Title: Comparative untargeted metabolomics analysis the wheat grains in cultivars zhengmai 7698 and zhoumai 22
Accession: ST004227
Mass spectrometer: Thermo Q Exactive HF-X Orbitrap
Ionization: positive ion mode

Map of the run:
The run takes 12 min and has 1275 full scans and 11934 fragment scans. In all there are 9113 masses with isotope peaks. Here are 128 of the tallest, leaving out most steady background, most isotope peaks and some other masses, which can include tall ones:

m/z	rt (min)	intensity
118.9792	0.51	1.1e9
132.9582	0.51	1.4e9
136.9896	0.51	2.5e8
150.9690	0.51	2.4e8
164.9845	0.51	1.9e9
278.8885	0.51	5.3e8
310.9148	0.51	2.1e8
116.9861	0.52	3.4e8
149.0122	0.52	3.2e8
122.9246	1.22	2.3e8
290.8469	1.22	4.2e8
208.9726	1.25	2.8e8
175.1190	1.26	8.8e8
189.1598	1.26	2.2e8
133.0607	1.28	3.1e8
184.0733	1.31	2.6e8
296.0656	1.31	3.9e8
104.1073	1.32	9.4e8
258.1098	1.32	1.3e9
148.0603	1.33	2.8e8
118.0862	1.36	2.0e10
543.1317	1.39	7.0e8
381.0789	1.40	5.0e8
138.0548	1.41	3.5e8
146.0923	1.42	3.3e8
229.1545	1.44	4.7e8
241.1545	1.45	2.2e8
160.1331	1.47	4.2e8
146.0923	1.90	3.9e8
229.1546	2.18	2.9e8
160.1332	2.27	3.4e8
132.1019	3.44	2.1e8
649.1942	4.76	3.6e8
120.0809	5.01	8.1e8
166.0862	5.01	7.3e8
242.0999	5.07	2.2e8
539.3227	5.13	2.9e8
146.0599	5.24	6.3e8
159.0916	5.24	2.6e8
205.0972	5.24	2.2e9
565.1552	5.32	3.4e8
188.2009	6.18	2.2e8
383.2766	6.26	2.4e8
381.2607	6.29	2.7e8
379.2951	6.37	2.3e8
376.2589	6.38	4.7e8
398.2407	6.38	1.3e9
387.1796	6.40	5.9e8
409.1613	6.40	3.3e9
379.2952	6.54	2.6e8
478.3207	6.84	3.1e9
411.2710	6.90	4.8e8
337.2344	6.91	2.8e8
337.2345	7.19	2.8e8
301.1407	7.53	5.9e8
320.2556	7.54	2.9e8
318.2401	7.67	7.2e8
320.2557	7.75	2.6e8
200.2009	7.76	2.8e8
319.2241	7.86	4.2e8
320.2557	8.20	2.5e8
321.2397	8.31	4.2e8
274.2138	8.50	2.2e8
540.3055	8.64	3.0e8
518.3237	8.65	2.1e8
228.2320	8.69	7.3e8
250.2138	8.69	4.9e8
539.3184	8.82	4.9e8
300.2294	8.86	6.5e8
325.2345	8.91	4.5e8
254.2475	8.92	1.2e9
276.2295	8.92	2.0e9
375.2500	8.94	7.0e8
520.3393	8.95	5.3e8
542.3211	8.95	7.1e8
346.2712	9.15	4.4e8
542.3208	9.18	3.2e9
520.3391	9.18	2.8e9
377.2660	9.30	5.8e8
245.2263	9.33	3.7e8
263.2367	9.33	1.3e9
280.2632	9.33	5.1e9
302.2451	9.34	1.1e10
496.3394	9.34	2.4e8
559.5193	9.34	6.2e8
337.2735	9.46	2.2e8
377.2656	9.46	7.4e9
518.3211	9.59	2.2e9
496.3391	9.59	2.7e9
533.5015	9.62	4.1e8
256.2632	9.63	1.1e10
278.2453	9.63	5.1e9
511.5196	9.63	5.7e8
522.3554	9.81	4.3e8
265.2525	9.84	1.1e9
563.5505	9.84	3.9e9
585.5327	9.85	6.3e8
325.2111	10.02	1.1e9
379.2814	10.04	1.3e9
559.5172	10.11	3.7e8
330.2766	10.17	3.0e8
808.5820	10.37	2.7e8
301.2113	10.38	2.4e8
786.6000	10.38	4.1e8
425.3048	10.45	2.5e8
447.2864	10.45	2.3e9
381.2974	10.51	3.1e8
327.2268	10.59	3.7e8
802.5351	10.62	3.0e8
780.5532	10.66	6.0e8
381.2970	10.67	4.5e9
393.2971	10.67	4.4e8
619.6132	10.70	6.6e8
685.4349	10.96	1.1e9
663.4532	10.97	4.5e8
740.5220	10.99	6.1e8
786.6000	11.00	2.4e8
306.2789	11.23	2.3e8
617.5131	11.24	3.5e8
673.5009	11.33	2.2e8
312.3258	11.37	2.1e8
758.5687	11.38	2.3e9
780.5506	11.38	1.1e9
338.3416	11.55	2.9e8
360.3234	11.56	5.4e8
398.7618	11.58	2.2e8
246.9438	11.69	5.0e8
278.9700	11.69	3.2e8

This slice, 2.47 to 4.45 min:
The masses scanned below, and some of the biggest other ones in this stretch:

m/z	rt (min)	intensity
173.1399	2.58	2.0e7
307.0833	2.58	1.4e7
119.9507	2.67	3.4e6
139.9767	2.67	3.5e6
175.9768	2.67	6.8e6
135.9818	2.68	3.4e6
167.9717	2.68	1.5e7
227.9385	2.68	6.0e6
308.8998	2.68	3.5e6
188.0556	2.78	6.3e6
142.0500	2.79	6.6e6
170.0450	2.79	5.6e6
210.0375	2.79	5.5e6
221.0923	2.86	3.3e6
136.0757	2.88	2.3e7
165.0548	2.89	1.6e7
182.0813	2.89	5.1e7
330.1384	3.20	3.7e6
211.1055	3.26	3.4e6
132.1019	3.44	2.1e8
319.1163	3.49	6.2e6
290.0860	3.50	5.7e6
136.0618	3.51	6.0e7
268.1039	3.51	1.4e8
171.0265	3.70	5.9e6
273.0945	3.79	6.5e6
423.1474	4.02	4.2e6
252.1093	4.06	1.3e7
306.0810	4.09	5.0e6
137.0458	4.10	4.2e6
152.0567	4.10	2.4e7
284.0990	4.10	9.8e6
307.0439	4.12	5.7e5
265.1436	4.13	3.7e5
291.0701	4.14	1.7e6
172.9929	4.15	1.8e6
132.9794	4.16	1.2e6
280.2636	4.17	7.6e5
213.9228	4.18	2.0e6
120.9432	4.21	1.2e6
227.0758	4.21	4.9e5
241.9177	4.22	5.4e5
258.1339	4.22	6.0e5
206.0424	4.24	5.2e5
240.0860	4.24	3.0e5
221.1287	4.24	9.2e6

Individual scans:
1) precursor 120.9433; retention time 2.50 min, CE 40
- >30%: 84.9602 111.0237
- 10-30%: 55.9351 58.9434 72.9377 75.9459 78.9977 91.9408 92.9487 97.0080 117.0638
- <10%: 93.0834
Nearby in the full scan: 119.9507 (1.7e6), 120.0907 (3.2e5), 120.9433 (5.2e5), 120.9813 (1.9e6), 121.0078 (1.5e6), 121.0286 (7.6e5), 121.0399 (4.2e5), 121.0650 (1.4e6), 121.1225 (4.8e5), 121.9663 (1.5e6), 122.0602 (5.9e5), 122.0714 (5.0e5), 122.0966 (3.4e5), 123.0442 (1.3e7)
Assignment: Likely inorganic or metal-containing ion. The spectrum may be mixed.

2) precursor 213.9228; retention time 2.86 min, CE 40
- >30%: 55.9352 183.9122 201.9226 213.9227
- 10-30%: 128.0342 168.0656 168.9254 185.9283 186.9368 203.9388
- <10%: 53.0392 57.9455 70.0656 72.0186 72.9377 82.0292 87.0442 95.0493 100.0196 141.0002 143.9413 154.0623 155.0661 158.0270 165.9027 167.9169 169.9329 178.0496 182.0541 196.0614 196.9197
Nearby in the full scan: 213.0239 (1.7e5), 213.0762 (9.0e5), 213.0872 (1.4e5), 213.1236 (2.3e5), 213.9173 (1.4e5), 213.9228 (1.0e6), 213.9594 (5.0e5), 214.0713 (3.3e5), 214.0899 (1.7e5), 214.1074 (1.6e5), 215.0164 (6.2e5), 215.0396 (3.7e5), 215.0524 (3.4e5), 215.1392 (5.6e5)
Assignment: Likely inorganic or metal-containing ion. The spectrum may be mixed.

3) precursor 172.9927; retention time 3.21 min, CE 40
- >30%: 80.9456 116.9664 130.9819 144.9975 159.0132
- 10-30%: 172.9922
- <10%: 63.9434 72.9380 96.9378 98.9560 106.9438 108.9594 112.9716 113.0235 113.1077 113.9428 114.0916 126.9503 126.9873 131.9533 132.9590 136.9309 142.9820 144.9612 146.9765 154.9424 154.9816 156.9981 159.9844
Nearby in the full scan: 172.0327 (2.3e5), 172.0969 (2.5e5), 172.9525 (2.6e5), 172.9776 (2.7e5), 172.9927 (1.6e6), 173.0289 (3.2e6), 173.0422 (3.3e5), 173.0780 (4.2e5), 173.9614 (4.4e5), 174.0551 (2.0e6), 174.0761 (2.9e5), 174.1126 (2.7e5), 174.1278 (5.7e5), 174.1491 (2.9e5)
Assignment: Likely inorganic or metal-containing ion. The spectrum may be mixed.

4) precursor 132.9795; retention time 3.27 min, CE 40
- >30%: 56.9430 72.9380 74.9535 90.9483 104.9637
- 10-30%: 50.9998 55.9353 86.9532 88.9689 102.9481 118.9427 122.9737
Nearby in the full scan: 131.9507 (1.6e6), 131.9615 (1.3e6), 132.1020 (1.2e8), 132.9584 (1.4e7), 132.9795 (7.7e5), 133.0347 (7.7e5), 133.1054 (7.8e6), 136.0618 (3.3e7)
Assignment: Likely inorganic or metal-containing ion. The spectrum may be mixed.

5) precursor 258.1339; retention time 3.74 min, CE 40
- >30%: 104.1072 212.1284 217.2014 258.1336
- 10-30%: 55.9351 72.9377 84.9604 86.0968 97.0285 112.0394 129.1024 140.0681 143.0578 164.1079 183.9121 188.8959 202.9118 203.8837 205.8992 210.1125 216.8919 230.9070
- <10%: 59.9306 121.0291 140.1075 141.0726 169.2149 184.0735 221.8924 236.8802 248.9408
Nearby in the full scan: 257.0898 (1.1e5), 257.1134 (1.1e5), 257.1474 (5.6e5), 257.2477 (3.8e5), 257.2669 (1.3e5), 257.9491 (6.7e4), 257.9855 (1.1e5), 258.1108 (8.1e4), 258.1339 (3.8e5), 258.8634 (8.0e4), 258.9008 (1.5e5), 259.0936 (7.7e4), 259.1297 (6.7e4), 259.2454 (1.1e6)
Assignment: Best ion formula, uncertain: C12H20NO5+. This ion alone may not settle the call. The spectrum may be mixed.

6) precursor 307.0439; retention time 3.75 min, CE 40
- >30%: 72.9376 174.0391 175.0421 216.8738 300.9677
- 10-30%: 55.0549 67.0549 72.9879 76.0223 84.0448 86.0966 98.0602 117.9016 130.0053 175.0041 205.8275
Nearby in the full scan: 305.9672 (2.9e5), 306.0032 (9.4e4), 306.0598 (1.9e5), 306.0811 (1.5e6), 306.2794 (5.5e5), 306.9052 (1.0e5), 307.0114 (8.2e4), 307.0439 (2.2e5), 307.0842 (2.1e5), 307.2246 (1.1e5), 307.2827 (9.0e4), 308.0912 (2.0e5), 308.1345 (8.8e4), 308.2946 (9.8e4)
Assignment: By mass alone: 98.0602 C5H8NO+, 86.0966 C5H12N+, 84.0448 C4H6NO+, 67.0549 C5H7+, 55.0549 C4H7+. Possible markers: 86.0966 (leucine or isoleucine immonium), 84.0448 (glutamate or glutamine fragment). The spectrum may be mixed.

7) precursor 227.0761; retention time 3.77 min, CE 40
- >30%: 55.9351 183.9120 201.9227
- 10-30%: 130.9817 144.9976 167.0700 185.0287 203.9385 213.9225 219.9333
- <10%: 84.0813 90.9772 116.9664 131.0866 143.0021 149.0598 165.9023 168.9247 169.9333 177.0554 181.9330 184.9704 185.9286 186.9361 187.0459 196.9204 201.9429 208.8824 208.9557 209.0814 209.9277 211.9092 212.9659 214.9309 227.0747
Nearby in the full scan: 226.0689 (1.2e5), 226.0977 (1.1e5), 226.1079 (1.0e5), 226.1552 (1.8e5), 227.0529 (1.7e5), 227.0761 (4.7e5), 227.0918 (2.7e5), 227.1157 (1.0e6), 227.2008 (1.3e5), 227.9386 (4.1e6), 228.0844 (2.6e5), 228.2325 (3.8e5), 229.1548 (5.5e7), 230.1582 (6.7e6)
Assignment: No confident match or formula. The spectrum may be mixed.

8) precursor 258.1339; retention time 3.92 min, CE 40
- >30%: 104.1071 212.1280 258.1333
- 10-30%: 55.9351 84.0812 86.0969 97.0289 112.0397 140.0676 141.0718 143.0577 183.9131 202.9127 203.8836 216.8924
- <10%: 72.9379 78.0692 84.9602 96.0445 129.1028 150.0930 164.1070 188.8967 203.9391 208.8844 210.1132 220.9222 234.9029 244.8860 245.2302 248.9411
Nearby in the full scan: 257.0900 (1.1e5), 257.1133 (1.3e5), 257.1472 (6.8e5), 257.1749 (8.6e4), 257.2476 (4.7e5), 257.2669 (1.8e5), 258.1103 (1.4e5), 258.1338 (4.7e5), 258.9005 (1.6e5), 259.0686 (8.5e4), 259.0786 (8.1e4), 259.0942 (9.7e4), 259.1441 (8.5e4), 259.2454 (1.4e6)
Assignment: Best ion formula, uncertain: C12H20NO5+. This ion alone may not settle the call.

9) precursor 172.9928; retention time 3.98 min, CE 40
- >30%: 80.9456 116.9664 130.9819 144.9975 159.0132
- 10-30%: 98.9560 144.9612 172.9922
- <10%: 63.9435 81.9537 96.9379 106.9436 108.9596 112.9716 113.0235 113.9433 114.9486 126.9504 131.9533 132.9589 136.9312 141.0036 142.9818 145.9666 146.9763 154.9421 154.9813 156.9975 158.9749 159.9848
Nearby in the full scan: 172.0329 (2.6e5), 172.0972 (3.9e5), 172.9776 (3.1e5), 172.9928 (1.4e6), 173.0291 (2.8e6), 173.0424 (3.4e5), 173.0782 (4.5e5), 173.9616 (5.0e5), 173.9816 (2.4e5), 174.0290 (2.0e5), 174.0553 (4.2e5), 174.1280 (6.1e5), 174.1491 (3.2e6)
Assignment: Likely inorganic or metal-containing ion. The spectrum may be mixed.

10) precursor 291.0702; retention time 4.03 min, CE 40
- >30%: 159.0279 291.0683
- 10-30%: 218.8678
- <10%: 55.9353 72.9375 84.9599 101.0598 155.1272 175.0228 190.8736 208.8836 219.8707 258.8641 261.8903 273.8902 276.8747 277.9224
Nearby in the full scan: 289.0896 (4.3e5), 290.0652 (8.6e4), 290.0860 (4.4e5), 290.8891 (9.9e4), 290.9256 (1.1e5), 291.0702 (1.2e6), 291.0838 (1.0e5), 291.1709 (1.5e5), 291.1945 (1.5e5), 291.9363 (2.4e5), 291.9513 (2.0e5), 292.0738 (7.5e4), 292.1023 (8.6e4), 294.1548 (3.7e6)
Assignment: [M+Na]+ of C10H12N4O5, probably Inosine, O=c1nc[nH]c2c1ncn2C1OC(CO)C(O)C1O.
Annotated peaks:
  159.0279: C5H4N4NaO+
  291.0683: C10H12N4NaO5+ (precursor)
Structure candidates for C10H12N4O5 [M+Na]+, most likely first:
  Inosine, O=c1nc[nH]c2c1ncn2C1OC(CO)C(O)C1O: 0.79
  other: 0.21

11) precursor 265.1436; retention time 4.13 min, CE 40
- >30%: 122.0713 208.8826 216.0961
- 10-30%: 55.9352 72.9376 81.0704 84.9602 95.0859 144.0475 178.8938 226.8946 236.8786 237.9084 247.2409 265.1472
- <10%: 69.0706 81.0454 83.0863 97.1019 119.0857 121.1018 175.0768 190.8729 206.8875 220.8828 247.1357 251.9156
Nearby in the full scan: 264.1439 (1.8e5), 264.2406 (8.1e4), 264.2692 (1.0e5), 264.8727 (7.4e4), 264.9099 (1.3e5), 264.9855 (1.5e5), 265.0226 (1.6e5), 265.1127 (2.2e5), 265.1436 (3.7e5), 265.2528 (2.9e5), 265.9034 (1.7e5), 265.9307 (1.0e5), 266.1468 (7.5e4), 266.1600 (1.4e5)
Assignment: Best ion formula, uncertain: C15H21O4+. The spectrum may be mixed.

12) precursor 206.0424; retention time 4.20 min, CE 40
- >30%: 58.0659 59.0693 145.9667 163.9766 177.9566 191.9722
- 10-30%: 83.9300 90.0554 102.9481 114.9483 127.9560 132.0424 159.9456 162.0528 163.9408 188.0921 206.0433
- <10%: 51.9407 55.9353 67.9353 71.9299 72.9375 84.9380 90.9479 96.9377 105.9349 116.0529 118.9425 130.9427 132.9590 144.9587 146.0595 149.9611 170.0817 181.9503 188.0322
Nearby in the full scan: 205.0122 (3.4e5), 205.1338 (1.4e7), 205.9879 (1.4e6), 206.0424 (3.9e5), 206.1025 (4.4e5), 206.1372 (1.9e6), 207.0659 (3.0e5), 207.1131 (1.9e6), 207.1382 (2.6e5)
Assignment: Likely inorganic or metal-containing ion. The spectrum may be mixed.

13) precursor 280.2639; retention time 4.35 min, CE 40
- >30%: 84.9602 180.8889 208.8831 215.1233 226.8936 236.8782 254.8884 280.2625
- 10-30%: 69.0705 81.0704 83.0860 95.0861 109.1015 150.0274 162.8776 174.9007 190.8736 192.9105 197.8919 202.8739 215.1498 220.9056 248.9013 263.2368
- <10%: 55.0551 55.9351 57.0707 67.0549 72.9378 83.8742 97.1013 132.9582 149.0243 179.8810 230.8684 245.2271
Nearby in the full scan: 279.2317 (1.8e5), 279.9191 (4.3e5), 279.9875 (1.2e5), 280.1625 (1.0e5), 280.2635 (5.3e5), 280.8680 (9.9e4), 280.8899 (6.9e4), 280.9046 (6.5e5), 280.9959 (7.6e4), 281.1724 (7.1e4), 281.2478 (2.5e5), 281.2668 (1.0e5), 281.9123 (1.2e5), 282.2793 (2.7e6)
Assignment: By mass alone: 109.1015 C8H13+, 97.1013 C7H13+, 95.0861 C7H11+, 83.0860 C6H11+, 81.0704 C6H9+, 69.0705 C5H9+, 67.0549 C5H7+. The spectrum may be mixed.

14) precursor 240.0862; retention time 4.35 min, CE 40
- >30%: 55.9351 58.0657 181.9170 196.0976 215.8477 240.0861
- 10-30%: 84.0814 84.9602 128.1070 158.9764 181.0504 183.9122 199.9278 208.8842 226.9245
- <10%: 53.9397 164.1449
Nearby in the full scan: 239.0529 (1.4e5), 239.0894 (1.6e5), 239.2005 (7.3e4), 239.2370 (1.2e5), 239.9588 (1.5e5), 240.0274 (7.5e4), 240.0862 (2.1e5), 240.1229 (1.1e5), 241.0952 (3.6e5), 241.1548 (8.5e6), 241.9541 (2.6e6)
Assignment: Best ion formula, uncertain: C11H14NO5+. This scan alone may not settle the call. Much of the strong signal is not assigned to this ion. The spectrum may be mixed.

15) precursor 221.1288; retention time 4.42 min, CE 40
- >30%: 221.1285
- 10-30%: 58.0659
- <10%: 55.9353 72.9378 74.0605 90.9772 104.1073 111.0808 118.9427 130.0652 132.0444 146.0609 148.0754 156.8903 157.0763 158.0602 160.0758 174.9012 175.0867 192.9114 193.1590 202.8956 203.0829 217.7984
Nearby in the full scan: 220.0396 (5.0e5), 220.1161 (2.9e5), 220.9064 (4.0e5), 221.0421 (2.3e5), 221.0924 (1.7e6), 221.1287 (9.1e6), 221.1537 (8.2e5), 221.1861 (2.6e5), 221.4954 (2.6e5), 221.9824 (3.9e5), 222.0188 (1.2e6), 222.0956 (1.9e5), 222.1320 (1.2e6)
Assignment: Likely formula C12H16N2O2 ([M+H]+, ion C12H17N2O2+).
Annotated peaks:
  58.0659: C3H8N+
  74.0605: C3H8NO+
  130.0652: C9H8N+ loss of C3H9NO2
  132.0444: C8H6NO+ loss of C4H11NO
  148.0754: C9H10NO+ loss of C3H7NO
  157.0763: C10H9N2+
  158.0602: C10H8NO+
  160.0758: C10H10NO+ loss of C2H7NO
  175.0867: C10H11N2O+ loss of C2H6O
  221.1285: C12H17N2O2+ (precursor)
Structure candidates for C12H16N2O2 [M+H]+, most likely first:
  O=c1cccc2n1CC1CC2CN(CO)C1: 0.46
  C[N+]1([O-])CC2CC(C1)c1cccc(=O)n1C2: 0.03
  other: 0.51

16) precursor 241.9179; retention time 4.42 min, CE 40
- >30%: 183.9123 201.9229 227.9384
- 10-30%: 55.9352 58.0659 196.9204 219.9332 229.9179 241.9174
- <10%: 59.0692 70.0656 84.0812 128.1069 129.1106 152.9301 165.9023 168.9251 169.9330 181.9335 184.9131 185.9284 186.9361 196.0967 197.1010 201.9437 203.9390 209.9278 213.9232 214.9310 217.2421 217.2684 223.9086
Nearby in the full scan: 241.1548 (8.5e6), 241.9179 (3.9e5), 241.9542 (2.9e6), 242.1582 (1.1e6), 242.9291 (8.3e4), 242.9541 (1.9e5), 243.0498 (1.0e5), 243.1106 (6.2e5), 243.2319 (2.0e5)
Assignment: Reads as iron adduct ion (FeC3H6O7S+). The spectrum may be mixed.

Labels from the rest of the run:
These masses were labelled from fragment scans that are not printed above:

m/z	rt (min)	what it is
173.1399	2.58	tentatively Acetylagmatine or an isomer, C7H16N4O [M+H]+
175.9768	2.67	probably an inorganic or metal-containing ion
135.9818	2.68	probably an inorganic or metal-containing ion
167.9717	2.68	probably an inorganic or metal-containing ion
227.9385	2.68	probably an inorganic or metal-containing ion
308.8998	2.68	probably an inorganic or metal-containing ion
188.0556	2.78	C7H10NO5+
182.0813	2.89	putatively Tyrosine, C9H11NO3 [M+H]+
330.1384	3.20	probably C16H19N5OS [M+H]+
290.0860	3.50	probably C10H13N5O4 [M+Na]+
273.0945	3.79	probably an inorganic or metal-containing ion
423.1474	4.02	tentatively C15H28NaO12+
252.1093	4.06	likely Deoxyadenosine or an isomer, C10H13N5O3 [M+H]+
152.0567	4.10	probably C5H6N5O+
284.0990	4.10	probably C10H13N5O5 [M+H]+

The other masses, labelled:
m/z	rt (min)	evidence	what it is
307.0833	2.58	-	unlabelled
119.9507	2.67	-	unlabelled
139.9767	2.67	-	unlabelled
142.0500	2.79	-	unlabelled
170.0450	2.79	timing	probably [M+H-H2O]+ of the molecule that gives 188.0556 (C7H9NO5)
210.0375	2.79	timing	probably [M+Na]+ of the molecule that gives 188.0556 (C7H9NO5)
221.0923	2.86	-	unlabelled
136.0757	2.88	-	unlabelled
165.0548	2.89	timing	probably [M+H-NH3]+ of the molecule that gives 182.0813 (putatively Tyrosine)
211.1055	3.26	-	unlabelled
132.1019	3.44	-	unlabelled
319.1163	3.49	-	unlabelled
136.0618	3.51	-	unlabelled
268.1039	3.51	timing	probably [M+H]+ of the molecule that gives 290.0860 (C10H13N5O4)
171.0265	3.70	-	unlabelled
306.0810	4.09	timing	probably [M+Na]+ of the molecule that gives 284.0990 (C10H13N5O5)
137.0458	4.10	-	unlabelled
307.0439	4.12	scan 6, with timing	probably [M+K]+ of the molecule that gives 291.0701 (likely Inosine)
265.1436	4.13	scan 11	tentatively C15H21O4+ (the spectrum may be mixed)
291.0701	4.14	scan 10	likely Inosine, C10H12N4O5 [M+Na]+
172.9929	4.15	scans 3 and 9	probably an inorganic or metal-containing ion
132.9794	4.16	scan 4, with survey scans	probably an isotope peak of 130.9819
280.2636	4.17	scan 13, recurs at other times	unlabelled (perhaps background, or a peak's tail)
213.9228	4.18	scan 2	probably an inorganic or metal-containing ion
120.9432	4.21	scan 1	probably an inorganic or metal-containing ion
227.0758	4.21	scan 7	unlabelled
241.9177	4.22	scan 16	probably an iron adduct ion
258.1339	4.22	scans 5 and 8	tentatively C12H20NO5+ (the spectrum may be mixed)
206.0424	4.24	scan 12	probably an inorganic or metal-containing ion
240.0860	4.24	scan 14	tentatively C11H14NO5+ (the spectrum may be mixed)
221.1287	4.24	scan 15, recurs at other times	probably C12H16N2O2 [M+H]+ (perhaps background, or a peak's tail)

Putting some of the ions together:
- At 2.78 min, 3 masses probably come from one molecule, C7H9NO5: 188.0556 [M+H]+, 210.0375 [M+Na]+ and 170.0450 [M+H-H2O]+.
- At 2.89 min, 2 masses probably come from one molecule, putatively Tyrosine (C9H11NO3): 182.0813 [M+H]+ and 165.0548 [M+H-NH3]+.
- At 3.50 min, 2 masses probably come from one molecule, C10H13N5O4: 290.0860 [M+Na]+ and 268.1039 [M+H]+.
- At 4.10 min, 2 masses probably come from one molecule, C10H13N5O5: 284.0990 [M+H]+ and 306.0810 [M+Na]+.
- At 4.14 min, 2 masses probably come from one molecule, likely Inosine (C10H12N4O5): 291.0701 [M+Na]+ and 307.0439 [M+K]+.